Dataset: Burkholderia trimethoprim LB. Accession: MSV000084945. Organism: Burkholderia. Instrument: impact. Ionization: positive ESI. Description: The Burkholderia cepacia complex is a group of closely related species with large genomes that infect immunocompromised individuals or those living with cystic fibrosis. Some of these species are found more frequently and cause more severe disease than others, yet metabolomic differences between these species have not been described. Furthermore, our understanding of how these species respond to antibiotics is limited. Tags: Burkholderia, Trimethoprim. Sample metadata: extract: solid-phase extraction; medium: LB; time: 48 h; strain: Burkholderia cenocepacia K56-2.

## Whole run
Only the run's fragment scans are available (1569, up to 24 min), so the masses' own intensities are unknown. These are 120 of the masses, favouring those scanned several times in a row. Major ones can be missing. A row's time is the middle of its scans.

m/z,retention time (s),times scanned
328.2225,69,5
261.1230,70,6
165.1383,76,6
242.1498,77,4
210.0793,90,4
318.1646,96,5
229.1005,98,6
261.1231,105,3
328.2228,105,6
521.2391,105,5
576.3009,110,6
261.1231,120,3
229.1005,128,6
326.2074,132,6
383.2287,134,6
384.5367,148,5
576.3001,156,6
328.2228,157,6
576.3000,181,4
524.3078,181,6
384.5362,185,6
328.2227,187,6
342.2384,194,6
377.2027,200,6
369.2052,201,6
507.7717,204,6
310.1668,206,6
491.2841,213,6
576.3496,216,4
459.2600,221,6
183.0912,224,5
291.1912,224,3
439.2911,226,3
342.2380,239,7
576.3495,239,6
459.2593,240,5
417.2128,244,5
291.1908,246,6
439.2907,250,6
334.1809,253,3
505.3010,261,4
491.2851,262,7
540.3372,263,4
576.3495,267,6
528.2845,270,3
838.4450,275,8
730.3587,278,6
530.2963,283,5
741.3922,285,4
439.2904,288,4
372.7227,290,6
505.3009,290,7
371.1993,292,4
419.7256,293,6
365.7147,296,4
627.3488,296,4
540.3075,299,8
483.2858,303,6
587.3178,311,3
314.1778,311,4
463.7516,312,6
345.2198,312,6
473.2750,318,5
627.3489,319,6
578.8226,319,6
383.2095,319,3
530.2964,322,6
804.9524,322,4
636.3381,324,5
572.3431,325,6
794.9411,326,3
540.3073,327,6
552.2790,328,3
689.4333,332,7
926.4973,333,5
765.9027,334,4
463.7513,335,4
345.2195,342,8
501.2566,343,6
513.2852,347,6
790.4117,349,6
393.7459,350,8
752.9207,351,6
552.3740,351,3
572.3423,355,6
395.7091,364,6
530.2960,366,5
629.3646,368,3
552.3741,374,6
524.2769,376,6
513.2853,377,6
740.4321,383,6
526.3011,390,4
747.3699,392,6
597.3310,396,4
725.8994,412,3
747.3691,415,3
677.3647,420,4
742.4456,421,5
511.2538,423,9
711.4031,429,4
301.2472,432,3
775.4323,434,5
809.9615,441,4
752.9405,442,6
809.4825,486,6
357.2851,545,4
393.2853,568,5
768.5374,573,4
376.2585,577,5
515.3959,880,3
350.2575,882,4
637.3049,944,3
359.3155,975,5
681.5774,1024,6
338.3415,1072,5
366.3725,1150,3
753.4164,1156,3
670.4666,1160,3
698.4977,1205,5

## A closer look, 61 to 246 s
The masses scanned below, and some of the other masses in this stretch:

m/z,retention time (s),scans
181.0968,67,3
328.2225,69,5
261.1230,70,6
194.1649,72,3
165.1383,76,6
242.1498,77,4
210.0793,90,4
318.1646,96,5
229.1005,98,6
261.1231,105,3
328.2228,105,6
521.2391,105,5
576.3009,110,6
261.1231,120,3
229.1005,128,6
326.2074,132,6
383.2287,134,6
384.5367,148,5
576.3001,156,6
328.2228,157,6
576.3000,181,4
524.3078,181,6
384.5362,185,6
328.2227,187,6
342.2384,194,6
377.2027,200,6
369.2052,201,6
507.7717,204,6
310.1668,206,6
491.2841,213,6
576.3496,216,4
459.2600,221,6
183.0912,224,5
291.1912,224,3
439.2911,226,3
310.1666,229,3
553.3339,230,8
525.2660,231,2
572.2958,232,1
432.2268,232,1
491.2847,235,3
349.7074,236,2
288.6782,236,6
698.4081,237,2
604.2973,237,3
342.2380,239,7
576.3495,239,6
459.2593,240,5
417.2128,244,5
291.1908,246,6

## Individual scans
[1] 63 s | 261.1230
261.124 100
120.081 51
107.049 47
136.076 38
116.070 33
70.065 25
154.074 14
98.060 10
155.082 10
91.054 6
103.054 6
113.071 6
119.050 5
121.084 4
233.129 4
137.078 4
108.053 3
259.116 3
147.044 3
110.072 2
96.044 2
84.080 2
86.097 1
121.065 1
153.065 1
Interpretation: [M+H]+ of C14H16N2O3: cyclo(tyrosyl-prolyl), O=C1NC(Cc2ccc(O)cc2)C(=O)N2CCCC12, or an isomer much like it.
Peak formulas, by exact mass: 261.124 C14H17N2O3+ precursor | 233.129 C13H17N2O2+ | 155.082 C7H11N2O2+ | 154.074 C7H10N2O2+• | 147.044 C9H7O2+ | 136.076 C8H10NO+ | 119.050 C8H7O+ | 116.070 C5H10NO2+ | 113.071 C5H9N2O+ | 107.049 C7H7O+ | 103.054 C8H7+ | 98.060 C5H8NO+ | 91.054 C7H7+ | 70.065 C4H8N+

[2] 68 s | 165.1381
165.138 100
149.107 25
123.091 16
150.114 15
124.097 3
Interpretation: C10H17N2+; most likely C10H16N2 as [M+H]+. No structure assigned.
Peak formulas, by exact mass: 165.138 C10H17N2+ precursor | 150.114 C9H14N2+• | 149.107 C9H13N2+ | 123.091 C7H11N2+
Candidates for C10H16N2 [M+H]+, with the chance of each: CC(C)c1cnc2n1CCCC2: 0.07 | 2,5-Diisopropyl-pyrazine, CC(C)c1cnc(C(C)C)cn1: 0.04 | something else: 0.89

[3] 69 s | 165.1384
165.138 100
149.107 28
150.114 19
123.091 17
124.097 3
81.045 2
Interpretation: C10H17N2+; most likely C10H16N2 as [M+H]+. No structure assigned.
Peak formulas, by exact mass: 165.138 C10H17N2+ precursor | 150.114 C9H14N2+• | 149.107 C9H13N2+ | 123.091 C7H11N2+ | 81.045 C4H5N2+
Candidates for C10H16N2 [M+H]+, with the chance of each: CC(C)c1cnc2n1CCCC2: 0.07 | 2,5-Diisopropyl-pyrazine, CC(C)c1cnc(C(C)C)cn1: 0.04 | something else: 0.89

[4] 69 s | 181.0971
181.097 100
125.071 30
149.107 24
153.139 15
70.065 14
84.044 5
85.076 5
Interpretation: Ion formula C9H13N2O2+; adduct and structure open.
Peak formulas, by exact mass: 181.097 C9H13N2O2+ precursor | 125.071 C6H9N2O+ | 85.076 C4H9N2+ | 84.044 C4H6NO+ | 70.065 C4H8N+

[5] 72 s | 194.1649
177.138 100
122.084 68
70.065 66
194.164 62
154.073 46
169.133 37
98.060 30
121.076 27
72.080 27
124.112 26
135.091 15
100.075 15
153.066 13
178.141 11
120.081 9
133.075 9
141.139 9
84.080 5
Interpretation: C11H20N3+; most likely C11H19N3 as [M+H]+. No structure assigned.
Peak formulas, by exact mass: 194.164 C11H20N3+ precursor | 177.138 C11H17N2+ | 141.139 C8H17N2+ | 135.091 C8H11N2+ | 124.112 C8H14N+ | 122.084 C7H10N2+• | 121.076 C7H9N2+ | 84.080 C5H10N+ | 72.080 C4H10N+ | 70.065 C4H8N+

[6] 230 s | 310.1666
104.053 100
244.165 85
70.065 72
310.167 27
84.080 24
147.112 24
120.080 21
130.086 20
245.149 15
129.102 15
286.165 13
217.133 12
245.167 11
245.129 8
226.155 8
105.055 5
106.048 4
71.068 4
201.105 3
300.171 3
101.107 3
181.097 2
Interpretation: Fragments with one fitting formula: 84.080 C5H10N+, 70.065 C4H8N+. Tentative formulas, best first: C13H28NO5S+, score 0.10. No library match.

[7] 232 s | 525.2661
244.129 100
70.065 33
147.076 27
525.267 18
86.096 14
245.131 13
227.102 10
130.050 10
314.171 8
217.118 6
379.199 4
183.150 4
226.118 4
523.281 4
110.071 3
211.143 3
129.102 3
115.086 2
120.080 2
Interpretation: C23H37N6O8+; most likely C23H36N6O8 as [M+H]+. No structure assigned. Likely class: Polypeptides.
Peak formulas, by exact mass: 525.267 C23H37N6O8+ precursor | 314.171 C14H24N3O5+ | 244.129 C10H18N3O4+ | 227.102 C10H15N2O4+ | 217.118 C9H17N2O4+ | 147.076 C5H11N2O3+ | 130.050 C5H8NO3+ | 86.096 C5H12N+ | 70.065 C4H8N+
Candidates for C23H36N6O8 [M+H]+, with the chance of each: CC(C)CC(NC(=O)CNC(=O)C1CCC(=O)N1)C(=O)N1CCCC1C(=O)NC(CCC(N)=O)C(=O)O (in silico): 0.09 | CCC(C)C(NC(=O)CNC(=O)C1CCC(=O)N1)C(=O)N1CCCC1C(=O)NC(CCC(N)=O)C(=O)O (in silico): 0.04 | something else: 0.87

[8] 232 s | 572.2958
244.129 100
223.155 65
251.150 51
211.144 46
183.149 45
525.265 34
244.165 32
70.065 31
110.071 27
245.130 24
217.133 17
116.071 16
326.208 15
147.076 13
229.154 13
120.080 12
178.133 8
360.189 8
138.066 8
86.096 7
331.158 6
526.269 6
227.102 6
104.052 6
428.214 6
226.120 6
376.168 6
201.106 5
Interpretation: Fragments with one fitting formula: 147.076 C5H11N2O3+, 116.071 C5H10NO2+, 110.071 C5H8N3+, 86.096 C5H12N+, 70.065 C4H8N+. Formula: undetermined. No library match.

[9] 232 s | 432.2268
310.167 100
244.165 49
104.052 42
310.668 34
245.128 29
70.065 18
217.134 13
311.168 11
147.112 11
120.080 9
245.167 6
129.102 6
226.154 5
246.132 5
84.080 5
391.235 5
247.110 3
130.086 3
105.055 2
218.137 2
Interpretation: Fragments with one fitting formula: 147.112 C6H15N2O2+, 129.102 C6H13N2O+, 84.080 C5H10N+, 70.065 C4H8N+. Formula: undetermined. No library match.

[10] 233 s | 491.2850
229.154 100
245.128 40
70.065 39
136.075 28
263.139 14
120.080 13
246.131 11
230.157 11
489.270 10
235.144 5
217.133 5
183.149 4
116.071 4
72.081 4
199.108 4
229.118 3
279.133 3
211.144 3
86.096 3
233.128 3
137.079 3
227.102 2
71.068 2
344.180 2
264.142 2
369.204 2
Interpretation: C25H39N4O6+; most likely C25H38N4O6 as [M+H]+. No structure assigned.
Peak formulas, by exact mass: 263.139 C14H19N2O3+ | 245.128 C14H17N2O2+ | 235.144 C13H19N2O2+ | 217.133 C13H17N2O+ | 136.075 C8H10NO+ | 70.065 C4H8N+

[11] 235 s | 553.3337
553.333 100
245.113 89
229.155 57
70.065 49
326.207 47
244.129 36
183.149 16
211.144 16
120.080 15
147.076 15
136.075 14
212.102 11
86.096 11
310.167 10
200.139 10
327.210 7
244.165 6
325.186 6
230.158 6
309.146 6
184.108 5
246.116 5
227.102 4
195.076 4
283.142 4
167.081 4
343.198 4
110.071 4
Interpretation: C26H45N6O7+; most likely C26H44N6O7 as [M+H]+. No structure assigned.
Peak formulas, by exact mass: 553.333 C26H45N6O7+ precursor | 326.207 C16H28N3O4+ | 325.186 C15H25N4O4+ | 283.142 C17H19N2O2+ | 244.165 C11H22N3O3+ | 244.129 C10H18N3O4+ | 227.102 C10H15N2O4+ | 212.102 C9H14N3O3+ | 211.144 C11H19N2O2+ | 200.139 C9H18N3O2+ | 195.076 C9H11N2O3+ | 184.108 C8H14N3O2+ | 167.081 C8H11N2O2+ | 147.076 C5H11N2O3+ | 136.075 C8H10NO+ | 110.071 C5H8N3+ | 86.096 C5H12N+ | 70.065 C4H8N+

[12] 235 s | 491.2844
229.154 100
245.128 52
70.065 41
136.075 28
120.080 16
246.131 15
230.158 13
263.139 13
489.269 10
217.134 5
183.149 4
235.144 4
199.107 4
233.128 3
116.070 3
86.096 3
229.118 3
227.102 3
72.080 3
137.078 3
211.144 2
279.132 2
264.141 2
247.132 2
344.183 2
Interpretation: C25H39N4O6+; most likely C25H38N4O6 as [M+H]+. No structure assigned.
Peak formulas, by exact mass: 263.139 C14H19N2O3+ | 245.128 C14H17N2O2+ | 235.144 C13H19N2O2+ | 217.134 C13H17N2O+ | 199.107 C9H15N2O3+ | 136.075 C8H10NO+ | 70.065 C4H8N+

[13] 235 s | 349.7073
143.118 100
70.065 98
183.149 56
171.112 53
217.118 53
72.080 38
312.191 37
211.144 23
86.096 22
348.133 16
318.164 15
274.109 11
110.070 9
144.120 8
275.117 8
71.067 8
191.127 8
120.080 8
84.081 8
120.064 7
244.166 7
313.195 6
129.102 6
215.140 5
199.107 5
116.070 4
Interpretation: Fragments with one fitting formula: 143.118 C7H15N2O+, 129.102 C6H13N2O+, 120.064 C4H10NO3+, 110.070 C5H8N3+, 86.096 C5H12N+, 84.081 C5H10N+, 72.080 C4H10N+, 70.065 C4H8N+. Formula: undetermined. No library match.

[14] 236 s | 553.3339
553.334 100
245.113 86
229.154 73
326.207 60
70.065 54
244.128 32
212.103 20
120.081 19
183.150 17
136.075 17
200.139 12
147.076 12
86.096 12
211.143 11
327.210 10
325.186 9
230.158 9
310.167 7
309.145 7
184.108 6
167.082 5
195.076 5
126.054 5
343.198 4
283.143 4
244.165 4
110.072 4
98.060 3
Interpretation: C26H45N6O7+; most likely C26H44N6O7 as [M+H]+. No structure assigned.
Peak formulas, by exact mass: 553.334 C26H45N6O7+ precursor | 343.198 C15H27N4O5+ | 326.207 C16H28N3O4+ | 325.186 C15H25N4O4+ | 309.145 C15H21N2O5+ | 283.143 C17H19N2O2+ | 244.165 C11H22N3O3+ | 244.128 C10H18N3O4+ | 212.103 C9H14N3O3+ | 211.143 C11H19N2O2+ | 200.139 C9H18N3O2+ | 195.076 C9H11N2O3+ | 184.108 C8H14N3O2+ | 147.076 C5H11N2O3+ | 136.075 C8H10NO+ | 126.054 C6H8NO2+ | 110.072 C5H8N3+ | 86.096 C5H12N+ | 70.065 C4H8N+

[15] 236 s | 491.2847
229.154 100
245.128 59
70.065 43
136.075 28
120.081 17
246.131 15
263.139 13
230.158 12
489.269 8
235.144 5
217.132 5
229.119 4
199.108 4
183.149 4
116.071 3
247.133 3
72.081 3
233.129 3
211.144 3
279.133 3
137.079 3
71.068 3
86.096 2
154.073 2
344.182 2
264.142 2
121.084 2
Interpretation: C25H39N4O6+; most likely C25H38N4O6 as [M+H]+. No structure assigned.
Peak formulas, by exact mass: 263.139 C14H19N2O3+ | 245.128 C14H17N2O2+ | 235.144 C13H19N2O2+ | 229.119 C10H17N2O4+ | 217.132 C13H17N2O+ | 199.108 C9H15N2O3+ | 136.075 C8H10NO+ | 70.065 C4H8N+

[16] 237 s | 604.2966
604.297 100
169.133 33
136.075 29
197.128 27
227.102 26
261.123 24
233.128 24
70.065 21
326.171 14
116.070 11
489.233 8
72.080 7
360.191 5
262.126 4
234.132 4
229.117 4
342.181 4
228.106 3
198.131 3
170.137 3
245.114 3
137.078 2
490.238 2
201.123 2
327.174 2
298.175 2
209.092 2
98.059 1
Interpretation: [M+H]+ of C29H41N5O9; probably beta-casochemotide-1, CC(C)C(NC(=O)C1CCCN1C(=O)C(N)Cc1ccc(O)cc1)C(=O)NC(CCC(=O)O)C(=O)N1CCCC1C(=O)O or a near isomer. Likely class: Polypeptides.
Peak formulas, by exact mass: 604.297 C29H42N5O9+ precursor | 489.233 C24H33N4O7+ | 360.191 C19H26N3O4+ | 342.181 C19H24N3O3+ | 326.171 C15H24N3O5+ | 298.175 C14H24N3O4+ | 261.123 C14H17N2O3+ | 245.114 C10H17N2O5+ | 233.128 C13H17N2O2+ | 229.117 C10H17N2O4+ | 227.102 C10H15N2O4+ | 209.092 C10H13N2O3+ | 201.123 C9H17N2O3+ | 197.128 C10H17N2O2+ | 169.133 C9H17N2O+ | 136.075 C8H10NO+ | 116.070 C5H10NO2+ | 98.059 C5H8NO+ | 72.080 C4H10N+ | 70.065 C4H8N+

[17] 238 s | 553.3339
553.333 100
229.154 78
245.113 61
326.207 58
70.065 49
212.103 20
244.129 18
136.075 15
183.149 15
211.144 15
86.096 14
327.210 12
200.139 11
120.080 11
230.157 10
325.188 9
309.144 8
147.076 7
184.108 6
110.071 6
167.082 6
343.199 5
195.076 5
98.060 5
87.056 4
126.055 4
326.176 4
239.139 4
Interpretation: C26H45N6O7+; most likely C26H44N6O7 as [M+H]+. No structure assigned.
Peak formulas, by exact mass: 553.333 C26H45N6O7+ precursor | 326.207 C16H28N3O4+ | 309.144 C15H21N2O5+ | 244.129 C10H18N3O4+ | 239.139 C12H19N2O3+ | 212.103 C9H14N3O3+ | 211.144 C11H19N2O2+ | 200.139 C9H18N3O2+ | 195.076 C9H11N2O3+ | 184.108 C8H14N3O2+ | 147.076 C5H11N2O3+ | 136.075 C8H10NO+ | 126.055 C6H8NO2+ | 110.071 C5H8N3+ | 98.060 C5H8NO+ | 87.056 C3H7N2O+ | 86.096 C5H12N+ | 70.065 C4H8N+

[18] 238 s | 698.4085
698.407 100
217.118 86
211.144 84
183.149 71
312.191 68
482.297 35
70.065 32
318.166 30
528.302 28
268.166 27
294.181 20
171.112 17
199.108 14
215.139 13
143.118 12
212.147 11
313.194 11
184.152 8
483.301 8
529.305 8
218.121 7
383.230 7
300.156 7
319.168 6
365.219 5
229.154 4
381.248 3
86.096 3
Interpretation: C32H56N7O10+; most likely C32H55N7O10 as [M+H]+. No structure assigned.
Peak formulas, by exact mass: 698.407 C32H56N7O10+ precursor | 528.302 C24H42N5O8+ | 294.181 C15H24N3O3+ | 268.166 C13H22N3O3+ | 215.139 C10H19N2O3+ | 211.144 C11H19N2O2+ | 199.108 C9H15N2O3+ | 171.112 C8H15N2O2+ | 143.118 C7H15N2O+ | 86.096 C5H12N+ | 70.065 C4H8N+

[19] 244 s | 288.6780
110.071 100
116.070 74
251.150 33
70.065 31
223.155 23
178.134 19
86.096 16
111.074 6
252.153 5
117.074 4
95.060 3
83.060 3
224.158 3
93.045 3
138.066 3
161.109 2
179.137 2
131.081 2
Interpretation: Fragments with one fitting formula: 86.096 C5H12N+, 70.065 C4H8N+. Formula: undetermined. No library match.

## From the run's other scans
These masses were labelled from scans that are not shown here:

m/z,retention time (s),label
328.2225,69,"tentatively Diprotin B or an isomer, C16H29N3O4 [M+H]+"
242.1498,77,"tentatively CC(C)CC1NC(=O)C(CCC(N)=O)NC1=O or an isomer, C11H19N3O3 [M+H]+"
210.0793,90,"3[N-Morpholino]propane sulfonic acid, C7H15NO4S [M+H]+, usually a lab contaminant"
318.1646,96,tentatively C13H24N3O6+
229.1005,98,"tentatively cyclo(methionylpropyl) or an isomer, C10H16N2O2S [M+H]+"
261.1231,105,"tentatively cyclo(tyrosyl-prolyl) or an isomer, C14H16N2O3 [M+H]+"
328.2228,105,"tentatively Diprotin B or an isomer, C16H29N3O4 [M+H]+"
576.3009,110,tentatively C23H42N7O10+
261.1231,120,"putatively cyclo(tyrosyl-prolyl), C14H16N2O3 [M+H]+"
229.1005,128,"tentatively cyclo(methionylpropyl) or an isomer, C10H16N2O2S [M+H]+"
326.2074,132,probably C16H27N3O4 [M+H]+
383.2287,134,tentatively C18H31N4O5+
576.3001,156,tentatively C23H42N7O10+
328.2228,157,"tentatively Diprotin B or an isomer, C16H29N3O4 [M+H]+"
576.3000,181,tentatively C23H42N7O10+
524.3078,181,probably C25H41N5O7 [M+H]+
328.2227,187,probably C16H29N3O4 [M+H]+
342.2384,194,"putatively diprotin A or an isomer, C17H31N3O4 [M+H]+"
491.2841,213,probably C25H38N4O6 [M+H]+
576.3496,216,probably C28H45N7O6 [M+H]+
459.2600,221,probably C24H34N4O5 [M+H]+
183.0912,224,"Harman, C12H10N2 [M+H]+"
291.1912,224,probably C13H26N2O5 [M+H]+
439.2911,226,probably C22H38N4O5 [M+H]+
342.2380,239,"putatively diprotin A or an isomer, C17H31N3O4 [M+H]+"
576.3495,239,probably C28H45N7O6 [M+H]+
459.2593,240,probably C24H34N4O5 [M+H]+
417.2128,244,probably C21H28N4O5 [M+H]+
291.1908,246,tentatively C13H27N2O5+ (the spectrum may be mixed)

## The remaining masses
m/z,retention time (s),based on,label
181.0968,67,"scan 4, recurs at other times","C9H13N2O2+ (perhaps background, or a peak's tail)"
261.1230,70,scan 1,"cyclo(tyrosyl-prolyl) or an isomer, C14H16N2O3 [M+H]+"
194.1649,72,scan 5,probably C11H19N3 [M+H]+
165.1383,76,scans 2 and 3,probably C10H16N2 [M+H]+
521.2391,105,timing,probably [2M+H]+ of the molecule that gives 261.1231 (tentatively cyclo(tyrosyl-prolyl) or an isomer)
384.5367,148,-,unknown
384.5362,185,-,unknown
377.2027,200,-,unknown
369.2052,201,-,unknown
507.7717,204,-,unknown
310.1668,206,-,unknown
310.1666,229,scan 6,unknown
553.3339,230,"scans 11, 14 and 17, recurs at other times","probably C26H44N6O7 [M+H]+ (perhaps background, or a peak's tail)"
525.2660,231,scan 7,probably C23H36N6O8 [M+H]+
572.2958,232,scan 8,unknown
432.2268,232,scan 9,unknown
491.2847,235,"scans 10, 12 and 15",probably C25H38N4O6 [M+H]+
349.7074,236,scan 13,unknown
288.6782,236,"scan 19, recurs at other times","unknown (perhaps background, or a peak's tail)"
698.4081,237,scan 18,probably C32H55N7O10 [M+H]+
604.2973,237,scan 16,"likely beta-casochemotide-1 or an isomer, C29H41N5O9 [M+H]+"

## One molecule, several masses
- At 105 s, 2 masses probably come from one molecule, tentatively cyclo(tyrosyl-prolyl) or an isomer (C14H16N2O3): 261.1231 [M+H]+ and 521.2391 [2M+H]+.